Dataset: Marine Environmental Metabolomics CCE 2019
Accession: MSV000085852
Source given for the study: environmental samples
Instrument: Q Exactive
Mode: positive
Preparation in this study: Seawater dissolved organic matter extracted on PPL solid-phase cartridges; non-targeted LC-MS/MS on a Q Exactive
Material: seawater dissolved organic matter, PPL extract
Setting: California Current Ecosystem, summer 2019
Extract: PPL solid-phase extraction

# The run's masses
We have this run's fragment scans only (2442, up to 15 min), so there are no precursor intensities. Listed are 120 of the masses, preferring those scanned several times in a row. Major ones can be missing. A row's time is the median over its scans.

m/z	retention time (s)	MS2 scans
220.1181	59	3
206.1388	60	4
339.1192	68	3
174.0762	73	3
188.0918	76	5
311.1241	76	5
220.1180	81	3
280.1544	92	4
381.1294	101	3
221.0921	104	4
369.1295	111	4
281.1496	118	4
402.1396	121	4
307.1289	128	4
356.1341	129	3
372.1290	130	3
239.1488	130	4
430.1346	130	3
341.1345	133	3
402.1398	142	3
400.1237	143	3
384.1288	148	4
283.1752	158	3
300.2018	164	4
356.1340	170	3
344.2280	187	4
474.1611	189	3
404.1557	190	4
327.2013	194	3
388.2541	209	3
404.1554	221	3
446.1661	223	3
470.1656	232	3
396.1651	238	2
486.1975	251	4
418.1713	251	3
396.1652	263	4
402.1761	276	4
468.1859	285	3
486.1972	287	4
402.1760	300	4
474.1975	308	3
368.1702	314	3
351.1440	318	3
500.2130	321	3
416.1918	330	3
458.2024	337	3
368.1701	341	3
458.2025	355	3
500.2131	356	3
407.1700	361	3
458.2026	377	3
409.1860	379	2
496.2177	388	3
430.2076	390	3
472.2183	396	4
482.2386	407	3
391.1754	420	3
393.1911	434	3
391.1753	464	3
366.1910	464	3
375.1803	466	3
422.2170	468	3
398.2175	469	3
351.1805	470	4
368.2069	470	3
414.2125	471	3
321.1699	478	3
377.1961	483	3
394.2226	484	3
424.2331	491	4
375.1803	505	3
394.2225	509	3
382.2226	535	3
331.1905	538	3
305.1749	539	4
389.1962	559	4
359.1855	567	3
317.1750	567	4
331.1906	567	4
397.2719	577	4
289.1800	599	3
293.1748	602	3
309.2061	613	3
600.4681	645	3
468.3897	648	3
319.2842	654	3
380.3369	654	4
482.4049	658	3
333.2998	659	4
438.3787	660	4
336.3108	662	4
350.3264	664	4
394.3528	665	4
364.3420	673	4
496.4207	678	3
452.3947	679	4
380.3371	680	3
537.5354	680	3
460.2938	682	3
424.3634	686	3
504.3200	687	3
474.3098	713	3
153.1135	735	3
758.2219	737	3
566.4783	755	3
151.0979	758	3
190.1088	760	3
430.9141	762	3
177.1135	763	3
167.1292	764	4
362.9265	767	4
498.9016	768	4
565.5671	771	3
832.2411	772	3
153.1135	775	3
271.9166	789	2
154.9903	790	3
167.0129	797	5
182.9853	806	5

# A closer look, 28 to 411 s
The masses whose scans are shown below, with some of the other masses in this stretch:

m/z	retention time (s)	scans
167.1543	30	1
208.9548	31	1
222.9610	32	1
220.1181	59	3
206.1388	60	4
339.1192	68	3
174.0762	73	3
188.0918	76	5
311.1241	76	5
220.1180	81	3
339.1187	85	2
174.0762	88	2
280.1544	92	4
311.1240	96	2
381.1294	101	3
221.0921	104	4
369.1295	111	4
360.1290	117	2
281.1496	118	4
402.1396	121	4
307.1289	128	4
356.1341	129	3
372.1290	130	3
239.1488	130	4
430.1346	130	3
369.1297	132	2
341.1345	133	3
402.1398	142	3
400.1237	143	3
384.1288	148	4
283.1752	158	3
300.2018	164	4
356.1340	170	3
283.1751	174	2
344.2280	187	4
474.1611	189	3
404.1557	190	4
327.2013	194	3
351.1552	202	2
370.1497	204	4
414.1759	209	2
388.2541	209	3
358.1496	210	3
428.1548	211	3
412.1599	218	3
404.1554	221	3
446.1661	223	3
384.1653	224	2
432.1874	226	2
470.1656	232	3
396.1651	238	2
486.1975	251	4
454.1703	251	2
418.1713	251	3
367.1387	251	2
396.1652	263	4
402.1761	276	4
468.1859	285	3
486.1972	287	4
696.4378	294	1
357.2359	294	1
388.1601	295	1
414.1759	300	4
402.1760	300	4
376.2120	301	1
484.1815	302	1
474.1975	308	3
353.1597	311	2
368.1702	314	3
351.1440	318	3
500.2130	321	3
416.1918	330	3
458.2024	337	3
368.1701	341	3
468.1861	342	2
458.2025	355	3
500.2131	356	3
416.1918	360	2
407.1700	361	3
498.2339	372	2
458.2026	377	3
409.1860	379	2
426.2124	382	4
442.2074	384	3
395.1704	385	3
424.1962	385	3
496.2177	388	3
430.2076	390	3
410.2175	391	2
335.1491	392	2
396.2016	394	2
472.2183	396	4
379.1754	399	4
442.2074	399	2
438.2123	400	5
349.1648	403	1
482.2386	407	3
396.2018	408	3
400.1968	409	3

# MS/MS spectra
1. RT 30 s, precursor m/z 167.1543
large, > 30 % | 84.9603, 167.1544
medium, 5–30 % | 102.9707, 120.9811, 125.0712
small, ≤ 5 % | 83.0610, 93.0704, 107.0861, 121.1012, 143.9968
Reads as inorganic or metal-containing ion. A better scan would help confirm this.

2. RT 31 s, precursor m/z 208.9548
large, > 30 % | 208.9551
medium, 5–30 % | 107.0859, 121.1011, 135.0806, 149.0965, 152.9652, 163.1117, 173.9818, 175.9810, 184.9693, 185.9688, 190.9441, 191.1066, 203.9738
Reads as inorganic or metal-containing ion. A better scan would help confirm this.

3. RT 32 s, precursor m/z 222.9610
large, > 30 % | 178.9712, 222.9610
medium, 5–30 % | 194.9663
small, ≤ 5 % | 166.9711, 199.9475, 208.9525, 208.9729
Reads as inorganic or metal-containing ion.

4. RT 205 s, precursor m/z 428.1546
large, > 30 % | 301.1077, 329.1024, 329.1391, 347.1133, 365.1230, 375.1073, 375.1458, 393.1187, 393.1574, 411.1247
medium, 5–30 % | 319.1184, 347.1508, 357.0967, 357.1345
Ion C19H26NO10+, likely [M+NH4]+ of C19H22O10; structure open.

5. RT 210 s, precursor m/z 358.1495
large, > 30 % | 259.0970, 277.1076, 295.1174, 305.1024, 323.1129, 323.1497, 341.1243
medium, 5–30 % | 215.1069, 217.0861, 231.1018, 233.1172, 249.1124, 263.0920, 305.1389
Peaks explained: 341.1243 C16H21O8+, 323.1129 C16H19O7+. Composition C16H24NO8+; not identified further.

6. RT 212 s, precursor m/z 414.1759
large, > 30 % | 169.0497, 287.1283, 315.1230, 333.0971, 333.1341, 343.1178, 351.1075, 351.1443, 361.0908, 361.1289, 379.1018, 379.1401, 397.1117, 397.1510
Ion C19H28NO9+, likely [M+NH4]+ of C19H24O9; structure open.

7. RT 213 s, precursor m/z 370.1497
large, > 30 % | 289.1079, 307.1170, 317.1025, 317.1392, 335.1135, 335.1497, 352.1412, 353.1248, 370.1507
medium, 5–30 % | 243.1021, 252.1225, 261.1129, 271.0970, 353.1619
Composition C17H24NO8+; not identified further.

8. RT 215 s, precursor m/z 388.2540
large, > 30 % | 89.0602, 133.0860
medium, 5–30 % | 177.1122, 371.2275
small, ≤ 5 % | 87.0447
Fragment formulas: 177.1122 C8H17O4+, 133.0860 C6H13O3+, 89.0602 C4H9O2+, 87.0447 C4H7O2+. Octaethylene glycol, OCCOCCOCCOCCOCCOCCOCCOCCO; C16H34O9, [M+NH4]+. No standard was run.
Chance of each structure for C16H34O9 [M+NH4]+: Octaethylene glycol, OCCOCCOCCOCCOCCOCCOCCOCCO 91% | other 9%

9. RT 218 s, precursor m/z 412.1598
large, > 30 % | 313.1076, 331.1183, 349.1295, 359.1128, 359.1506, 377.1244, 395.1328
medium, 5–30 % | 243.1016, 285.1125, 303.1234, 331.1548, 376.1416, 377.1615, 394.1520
Composition C19H26NO9+; not identified further.

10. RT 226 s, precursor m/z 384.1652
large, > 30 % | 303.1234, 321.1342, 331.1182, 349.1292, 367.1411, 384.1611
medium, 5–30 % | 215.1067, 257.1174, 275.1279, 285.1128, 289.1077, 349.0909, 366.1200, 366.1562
Fragments: 367.1411 C18H23O8+, 349.1292 C18H21O7+. Composition C18H26NO8+; not identified further.

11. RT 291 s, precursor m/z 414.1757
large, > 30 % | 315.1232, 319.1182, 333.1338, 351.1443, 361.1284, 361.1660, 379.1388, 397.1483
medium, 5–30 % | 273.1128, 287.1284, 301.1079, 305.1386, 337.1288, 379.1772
Ion C19H28NO9+, likely [M+NH4]+ of C19H24O9; structure open.

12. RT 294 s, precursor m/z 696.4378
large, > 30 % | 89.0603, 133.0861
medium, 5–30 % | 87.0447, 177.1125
[M+NH4]+ of C30H62O16, probably HO-PEG15-OH, OCCOCCOCCOCCOCCOCCOCCOCCOCCOCCOCCOCCOCCOCCOCCO.
Chance of each structure for C30H62O16 [M+NH4]+: HO-PEG15-OH, OCCOCCOCCOCCOCCOCCOCCOCCOCCOCCOCCOCCOCCOCCOCCO 89% | other 11%

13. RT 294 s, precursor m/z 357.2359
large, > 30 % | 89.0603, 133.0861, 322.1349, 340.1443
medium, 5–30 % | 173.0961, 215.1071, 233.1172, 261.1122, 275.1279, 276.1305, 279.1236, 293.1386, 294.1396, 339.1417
Small ions: 133.0861 C6H13O3+, 89.0603 C4H9O2+. Possible markers: 133.0861 (polyethylene glycol unit), 89.0603 (polyethylene glycol unit).

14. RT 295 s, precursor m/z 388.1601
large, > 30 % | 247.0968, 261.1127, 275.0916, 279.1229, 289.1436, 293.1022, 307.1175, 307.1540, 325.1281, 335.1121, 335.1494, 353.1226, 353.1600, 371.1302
Fragments: 293.1022 C15H17O6+, 279.1229 C15H19O5+. Ion C17H26NO9+, likely [M+NH4]+ of C17H22O9; structure open.

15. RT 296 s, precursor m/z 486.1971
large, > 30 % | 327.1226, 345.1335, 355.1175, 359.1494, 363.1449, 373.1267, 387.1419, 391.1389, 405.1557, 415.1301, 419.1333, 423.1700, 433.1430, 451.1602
Fragments: 405.1557 C21H25O8+, 345.1335 C19H21O6+. Composition C22H32NO11+; not identified further.

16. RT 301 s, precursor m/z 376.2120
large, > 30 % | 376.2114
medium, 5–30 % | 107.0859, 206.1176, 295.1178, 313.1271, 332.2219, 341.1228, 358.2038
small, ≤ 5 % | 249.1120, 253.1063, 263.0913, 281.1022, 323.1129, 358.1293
Precursor loses H2O to 358.2038. Composition C21H30NO5+; not identified further. A better scan would help confirm this.

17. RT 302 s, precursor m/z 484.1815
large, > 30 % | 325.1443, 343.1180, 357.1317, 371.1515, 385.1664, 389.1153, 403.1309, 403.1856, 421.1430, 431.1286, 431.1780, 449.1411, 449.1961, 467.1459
Best ion formula, uncertain: C22H30NO11+. A better scan would help confirm this.

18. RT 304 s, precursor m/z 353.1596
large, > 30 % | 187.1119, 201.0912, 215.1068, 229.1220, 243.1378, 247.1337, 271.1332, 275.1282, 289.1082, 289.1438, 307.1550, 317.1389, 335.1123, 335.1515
Precursor loses H2O to 335.1515, 2 H2O to 317.1389, CH2O2 to 307.1550, CH2O2 + H2O to 289.1438.

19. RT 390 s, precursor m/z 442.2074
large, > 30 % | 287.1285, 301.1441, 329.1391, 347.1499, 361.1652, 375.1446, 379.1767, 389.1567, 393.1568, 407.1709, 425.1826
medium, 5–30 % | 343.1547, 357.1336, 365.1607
Ion C21H32NO9+, likely [M+NH4]+ of C21H28O9; structure open.

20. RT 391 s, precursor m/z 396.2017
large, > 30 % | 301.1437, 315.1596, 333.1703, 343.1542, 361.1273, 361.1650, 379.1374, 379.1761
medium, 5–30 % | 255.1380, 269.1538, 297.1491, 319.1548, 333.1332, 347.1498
Ion C20H30NO7+, likely [M+NH4]+ of C20H26O7; structure open.

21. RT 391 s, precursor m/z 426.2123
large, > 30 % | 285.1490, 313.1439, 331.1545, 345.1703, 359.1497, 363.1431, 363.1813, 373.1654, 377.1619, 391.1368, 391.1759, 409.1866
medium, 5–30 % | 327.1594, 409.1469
Ion C21H32NO8+, likely [M+NH4]+ of C21H28O8; structure open.

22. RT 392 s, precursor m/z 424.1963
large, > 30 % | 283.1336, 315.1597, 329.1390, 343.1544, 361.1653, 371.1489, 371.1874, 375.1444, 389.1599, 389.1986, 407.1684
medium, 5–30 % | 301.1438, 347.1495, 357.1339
Ion C21H30NO8+, likely [M+NH4]+ of C21H26O8; structure open.

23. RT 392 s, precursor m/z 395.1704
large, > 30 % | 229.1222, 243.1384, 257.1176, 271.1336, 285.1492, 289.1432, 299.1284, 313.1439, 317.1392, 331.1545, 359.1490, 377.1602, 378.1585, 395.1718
Ion C20H27O8+, likely [M+H]+ of C20H26O8; structure open.

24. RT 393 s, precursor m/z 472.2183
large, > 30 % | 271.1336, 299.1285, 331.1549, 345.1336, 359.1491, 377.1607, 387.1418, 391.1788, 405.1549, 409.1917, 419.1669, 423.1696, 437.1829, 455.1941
Ion C22H34NO10+, likely [M+NH4]+ of C22H30O10; structure open.

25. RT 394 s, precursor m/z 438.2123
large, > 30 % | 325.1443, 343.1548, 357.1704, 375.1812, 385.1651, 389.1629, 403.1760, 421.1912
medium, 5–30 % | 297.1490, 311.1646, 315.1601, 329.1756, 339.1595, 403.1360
Ion C22H32NO8+, likely [M+NH4]+ of C22H28O8; structure open.

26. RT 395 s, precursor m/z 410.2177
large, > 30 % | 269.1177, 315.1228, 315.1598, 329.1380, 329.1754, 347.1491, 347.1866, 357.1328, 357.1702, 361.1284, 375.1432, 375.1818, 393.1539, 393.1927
Fragment formulas: 393.1927 C21H29O7+, 375.1818 C21H27O6+, 357.1702 C21H25O5+, 329.1754 C20H25O4+. Ion C21H32NO7+, likely [M+NH4]+ of C21H28O7; structure open.

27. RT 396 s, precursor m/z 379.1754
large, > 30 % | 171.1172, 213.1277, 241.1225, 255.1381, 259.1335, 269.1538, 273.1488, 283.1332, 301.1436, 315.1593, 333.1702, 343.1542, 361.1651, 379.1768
Ion C20H27O7+, likely [M+H]+ of C20H26O7; structure open.

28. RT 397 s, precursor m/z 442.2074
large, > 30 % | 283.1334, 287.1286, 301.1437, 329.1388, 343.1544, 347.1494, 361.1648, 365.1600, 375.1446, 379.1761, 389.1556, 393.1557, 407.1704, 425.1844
Ion C21H32NO9+, likely [M+NH4]+ of C21H28O9; structure open.

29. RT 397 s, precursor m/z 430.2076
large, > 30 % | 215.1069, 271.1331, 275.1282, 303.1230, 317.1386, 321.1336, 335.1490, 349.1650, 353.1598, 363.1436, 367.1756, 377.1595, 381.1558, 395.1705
Ion C20H32NO9+, likely [M+NH4]+ of C20H28O9; structure open.

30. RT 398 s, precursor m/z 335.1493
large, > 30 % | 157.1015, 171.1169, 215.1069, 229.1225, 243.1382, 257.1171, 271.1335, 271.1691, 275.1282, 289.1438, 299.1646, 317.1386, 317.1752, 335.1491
Fragment formulas: 317.1386 C18H21O5+, 289.1438 C17H21O4+, 271.1335 C17H19O3+, 243.1382 C16H19O2+, 229.1225 C15H17O2+, 157.1015 C12H13+. Composition C18H23O6+; not identified further.

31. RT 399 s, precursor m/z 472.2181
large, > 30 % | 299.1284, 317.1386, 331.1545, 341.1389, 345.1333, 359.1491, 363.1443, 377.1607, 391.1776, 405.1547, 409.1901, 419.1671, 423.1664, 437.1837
Assigned product ions: 437.1837 C22H29O9+, 423.1664 C21H27O9+, 391.1776 C21H27O7+, 377.1607 C20H25O7+, 341.1389 C20H21O5+, 331.1545 C19H23O5+. Ion C22H34NO10+, likely [M+NH4]+ of C22H30O10; structure open.

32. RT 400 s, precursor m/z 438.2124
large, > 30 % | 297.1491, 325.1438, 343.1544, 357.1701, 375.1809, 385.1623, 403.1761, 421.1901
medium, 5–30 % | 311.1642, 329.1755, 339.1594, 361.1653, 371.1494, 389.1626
Assigned product ions: 403.1761 C22H27O7+, 375.1809 C21H27O6+, 357.1701 C21H25O5+. Ion C22H32NO8+, likely [M+NH4]+ of C22H28O8; structure open.

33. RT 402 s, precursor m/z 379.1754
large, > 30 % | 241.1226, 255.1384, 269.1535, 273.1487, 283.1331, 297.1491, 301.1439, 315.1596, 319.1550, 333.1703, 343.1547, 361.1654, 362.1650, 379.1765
Composition C20H27O7+; not identified further.

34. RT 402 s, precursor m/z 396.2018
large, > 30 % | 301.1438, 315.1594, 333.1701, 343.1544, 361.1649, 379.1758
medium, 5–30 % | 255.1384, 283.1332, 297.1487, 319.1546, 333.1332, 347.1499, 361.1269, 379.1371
Fragments: 379.1758 C20H27O7+, 361.1649 C20H25O6+, 343.1544 C20H23O5+, 315.1594 C19H23O4+. Ion C20H30NO7+, likely [M+NH4]+ of C20H26O7; structure open.

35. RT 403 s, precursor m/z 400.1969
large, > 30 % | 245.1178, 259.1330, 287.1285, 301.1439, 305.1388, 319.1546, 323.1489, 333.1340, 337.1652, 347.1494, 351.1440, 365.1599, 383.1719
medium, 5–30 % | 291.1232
Ion C19H30NO8+, likely [M+NH4]+ of C19H26O8; structure open.

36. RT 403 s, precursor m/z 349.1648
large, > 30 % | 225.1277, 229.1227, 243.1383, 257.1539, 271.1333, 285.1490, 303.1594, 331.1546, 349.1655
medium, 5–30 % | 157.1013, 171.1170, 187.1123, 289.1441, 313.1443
Composition C19H25O6+; not identified further.

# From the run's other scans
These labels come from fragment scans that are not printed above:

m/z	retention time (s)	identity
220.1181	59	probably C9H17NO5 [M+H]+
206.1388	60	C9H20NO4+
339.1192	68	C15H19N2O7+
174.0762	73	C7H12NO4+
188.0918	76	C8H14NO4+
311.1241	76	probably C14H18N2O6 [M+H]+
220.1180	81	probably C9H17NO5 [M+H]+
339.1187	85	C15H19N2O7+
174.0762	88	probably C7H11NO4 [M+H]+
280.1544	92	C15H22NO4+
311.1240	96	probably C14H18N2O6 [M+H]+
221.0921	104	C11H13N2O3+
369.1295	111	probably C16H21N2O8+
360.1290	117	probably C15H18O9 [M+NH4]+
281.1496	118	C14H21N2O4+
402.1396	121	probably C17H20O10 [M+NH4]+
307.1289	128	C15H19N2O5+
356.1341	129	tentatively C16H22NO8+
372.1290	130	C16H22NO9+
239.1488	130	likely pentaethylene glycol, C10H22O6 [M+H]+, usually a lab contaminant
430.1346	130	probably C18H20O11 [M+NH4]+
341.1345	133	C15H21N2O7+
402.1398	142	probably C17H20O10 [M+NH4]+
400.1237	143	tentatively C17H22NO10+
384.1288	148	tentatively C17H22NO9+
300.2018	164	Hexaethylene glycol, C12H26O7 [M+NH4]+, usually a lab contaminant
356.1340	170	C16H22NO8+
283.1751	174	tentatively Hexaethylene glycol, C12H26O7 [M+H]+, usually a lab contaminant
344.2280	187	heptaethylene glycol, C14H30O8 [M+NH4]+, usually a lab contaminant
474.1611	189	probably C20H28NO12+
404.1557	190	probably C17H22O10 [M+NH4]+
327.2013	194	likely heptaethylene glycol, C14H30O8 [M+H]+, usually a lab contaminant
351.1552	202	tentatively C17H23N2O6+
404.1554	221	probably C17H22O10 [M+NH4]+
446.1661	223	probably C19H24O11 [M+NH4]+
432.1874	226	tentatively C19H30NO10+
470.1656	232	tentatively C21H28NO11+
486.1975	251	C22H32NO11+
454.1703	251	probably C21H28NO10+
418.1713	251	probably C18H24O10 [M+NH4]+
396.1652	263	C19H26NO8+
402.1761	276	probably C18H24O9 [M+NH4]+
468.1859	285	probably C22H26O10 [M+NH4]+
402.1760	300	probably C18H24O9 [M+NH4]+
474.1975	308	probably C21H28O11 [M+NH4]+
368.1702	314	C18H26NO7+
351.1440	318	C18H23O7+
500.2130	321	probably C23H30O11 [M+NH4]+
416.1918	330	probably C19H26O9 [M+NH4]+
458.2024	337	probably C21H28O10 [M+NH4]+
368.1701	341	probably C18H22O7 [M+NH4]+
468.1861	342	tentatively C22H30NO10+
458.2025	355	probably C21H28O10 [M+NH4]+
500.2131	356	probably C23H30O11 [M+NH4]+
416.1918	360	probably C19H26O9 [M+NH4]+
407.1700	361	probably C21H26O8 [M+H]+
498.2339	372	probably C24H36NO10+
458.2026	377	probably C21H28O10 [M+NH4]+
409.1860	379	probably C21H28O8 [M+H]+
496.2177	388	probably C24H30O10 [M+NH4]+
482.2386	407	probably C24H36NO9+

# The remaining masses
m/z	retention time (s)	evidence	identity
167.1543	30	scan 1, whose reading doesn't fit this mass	unlabelled
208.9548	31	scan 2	probably an inorganic or metal-containing ion
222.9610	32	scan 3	probably an inorganic or metal-containing ion
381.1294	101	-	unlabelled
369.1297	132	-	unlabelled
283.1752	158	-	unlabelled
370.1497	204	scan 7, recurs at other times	C17H24NO8+ (perhaps background, or a peak's tail)
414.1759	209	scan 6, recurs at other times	probably C19H24O9 [M+NH4]+ (perhaps background, or a peak's tail)
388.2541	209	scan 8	Octaethylene glycol, C16H34O9 [M+NH4]+, usually a lab contaminant
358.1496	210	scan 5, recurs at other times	C16H24NO8+ (perhaps background, or a peak's tail)
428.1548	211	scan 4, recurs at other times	probably C19H22O10 [M+NH4]+ (perhaps background, or a peak's tail)
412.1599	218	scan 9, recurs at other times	C19H26NO9+ (perhaps background, or a peak's tail)
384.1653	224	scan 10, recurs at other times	C18H26NO8+ (perhaps background, or a peak's tail)
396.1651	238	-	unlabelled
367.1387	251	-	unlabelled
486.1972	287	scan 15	probably C22H32NO11+
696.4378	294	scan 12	likely HO-PEG15-OH, C30H62O16 [M+NH4]+, usually a lab contaminant
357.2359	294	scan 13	unlabelled
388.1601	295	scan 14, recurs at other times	probably C17H22O9 [M+NH4]+ (perhaps background, or a peak's tail)
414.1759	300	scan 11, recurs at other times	probably C19H24O9 [M+NH4]+ (perhaps background, or a peak's tail)
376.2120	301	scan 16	probably C21H30NO5+
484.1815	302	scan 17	tentatively C22H30NO11+
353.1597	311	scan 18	unlabelled
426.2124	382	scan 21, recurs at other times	probably C21H28O8 [M+NH4]+ (perhaps background, or a peak's tail)
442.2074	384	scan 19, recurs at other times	probably C21H28O9 [M+NH4]+ (perhaps background, or a peak's tail)
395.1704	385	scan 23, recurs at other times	probably C20H26O8 [M+H]+ (perhaps background, or a peak's tail)
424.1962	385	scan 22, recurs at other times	probably C21H26O8 [M+NH4]+ (perhaps background, or a peak's tail)
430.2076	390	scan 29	probably C20H28O9 [M+NH4]+
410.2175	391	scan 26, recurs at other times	probably C21H28O7 [M+NH4]+ (perhaps background, or a peak's tail)
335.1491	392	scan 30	C18H23O6+
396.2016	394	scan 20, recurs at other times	probably C20H26O7 [M+NH4]+ (perhaps background, or a peak's tail)
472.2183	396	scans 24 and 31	probably C22H30O10 [M+NH4]+
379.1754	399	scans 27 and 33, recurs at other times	probably C20H26O7 [M+H]+ (perhaps background, or a peak's tail)
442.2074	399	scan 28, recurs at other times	probably C21H28O9 [M+NH4]+ (perhaps background, or a peak's tail)
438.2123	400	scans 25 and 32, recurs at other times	probably C22H28O8 [M+NH4]+ (perhaps background, or a peak's tail)
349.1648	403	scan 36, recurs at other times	C19H25O6+ (perhaps background, or a peak's tail)
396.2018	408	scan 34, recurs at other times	probably C20H26O7 [M+NH4]+ (perhaps background, or a peak's tail)
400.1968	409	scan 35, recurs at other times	probably C19H26O8 [M+NH4]+ (perhaps background, or a peak's tail)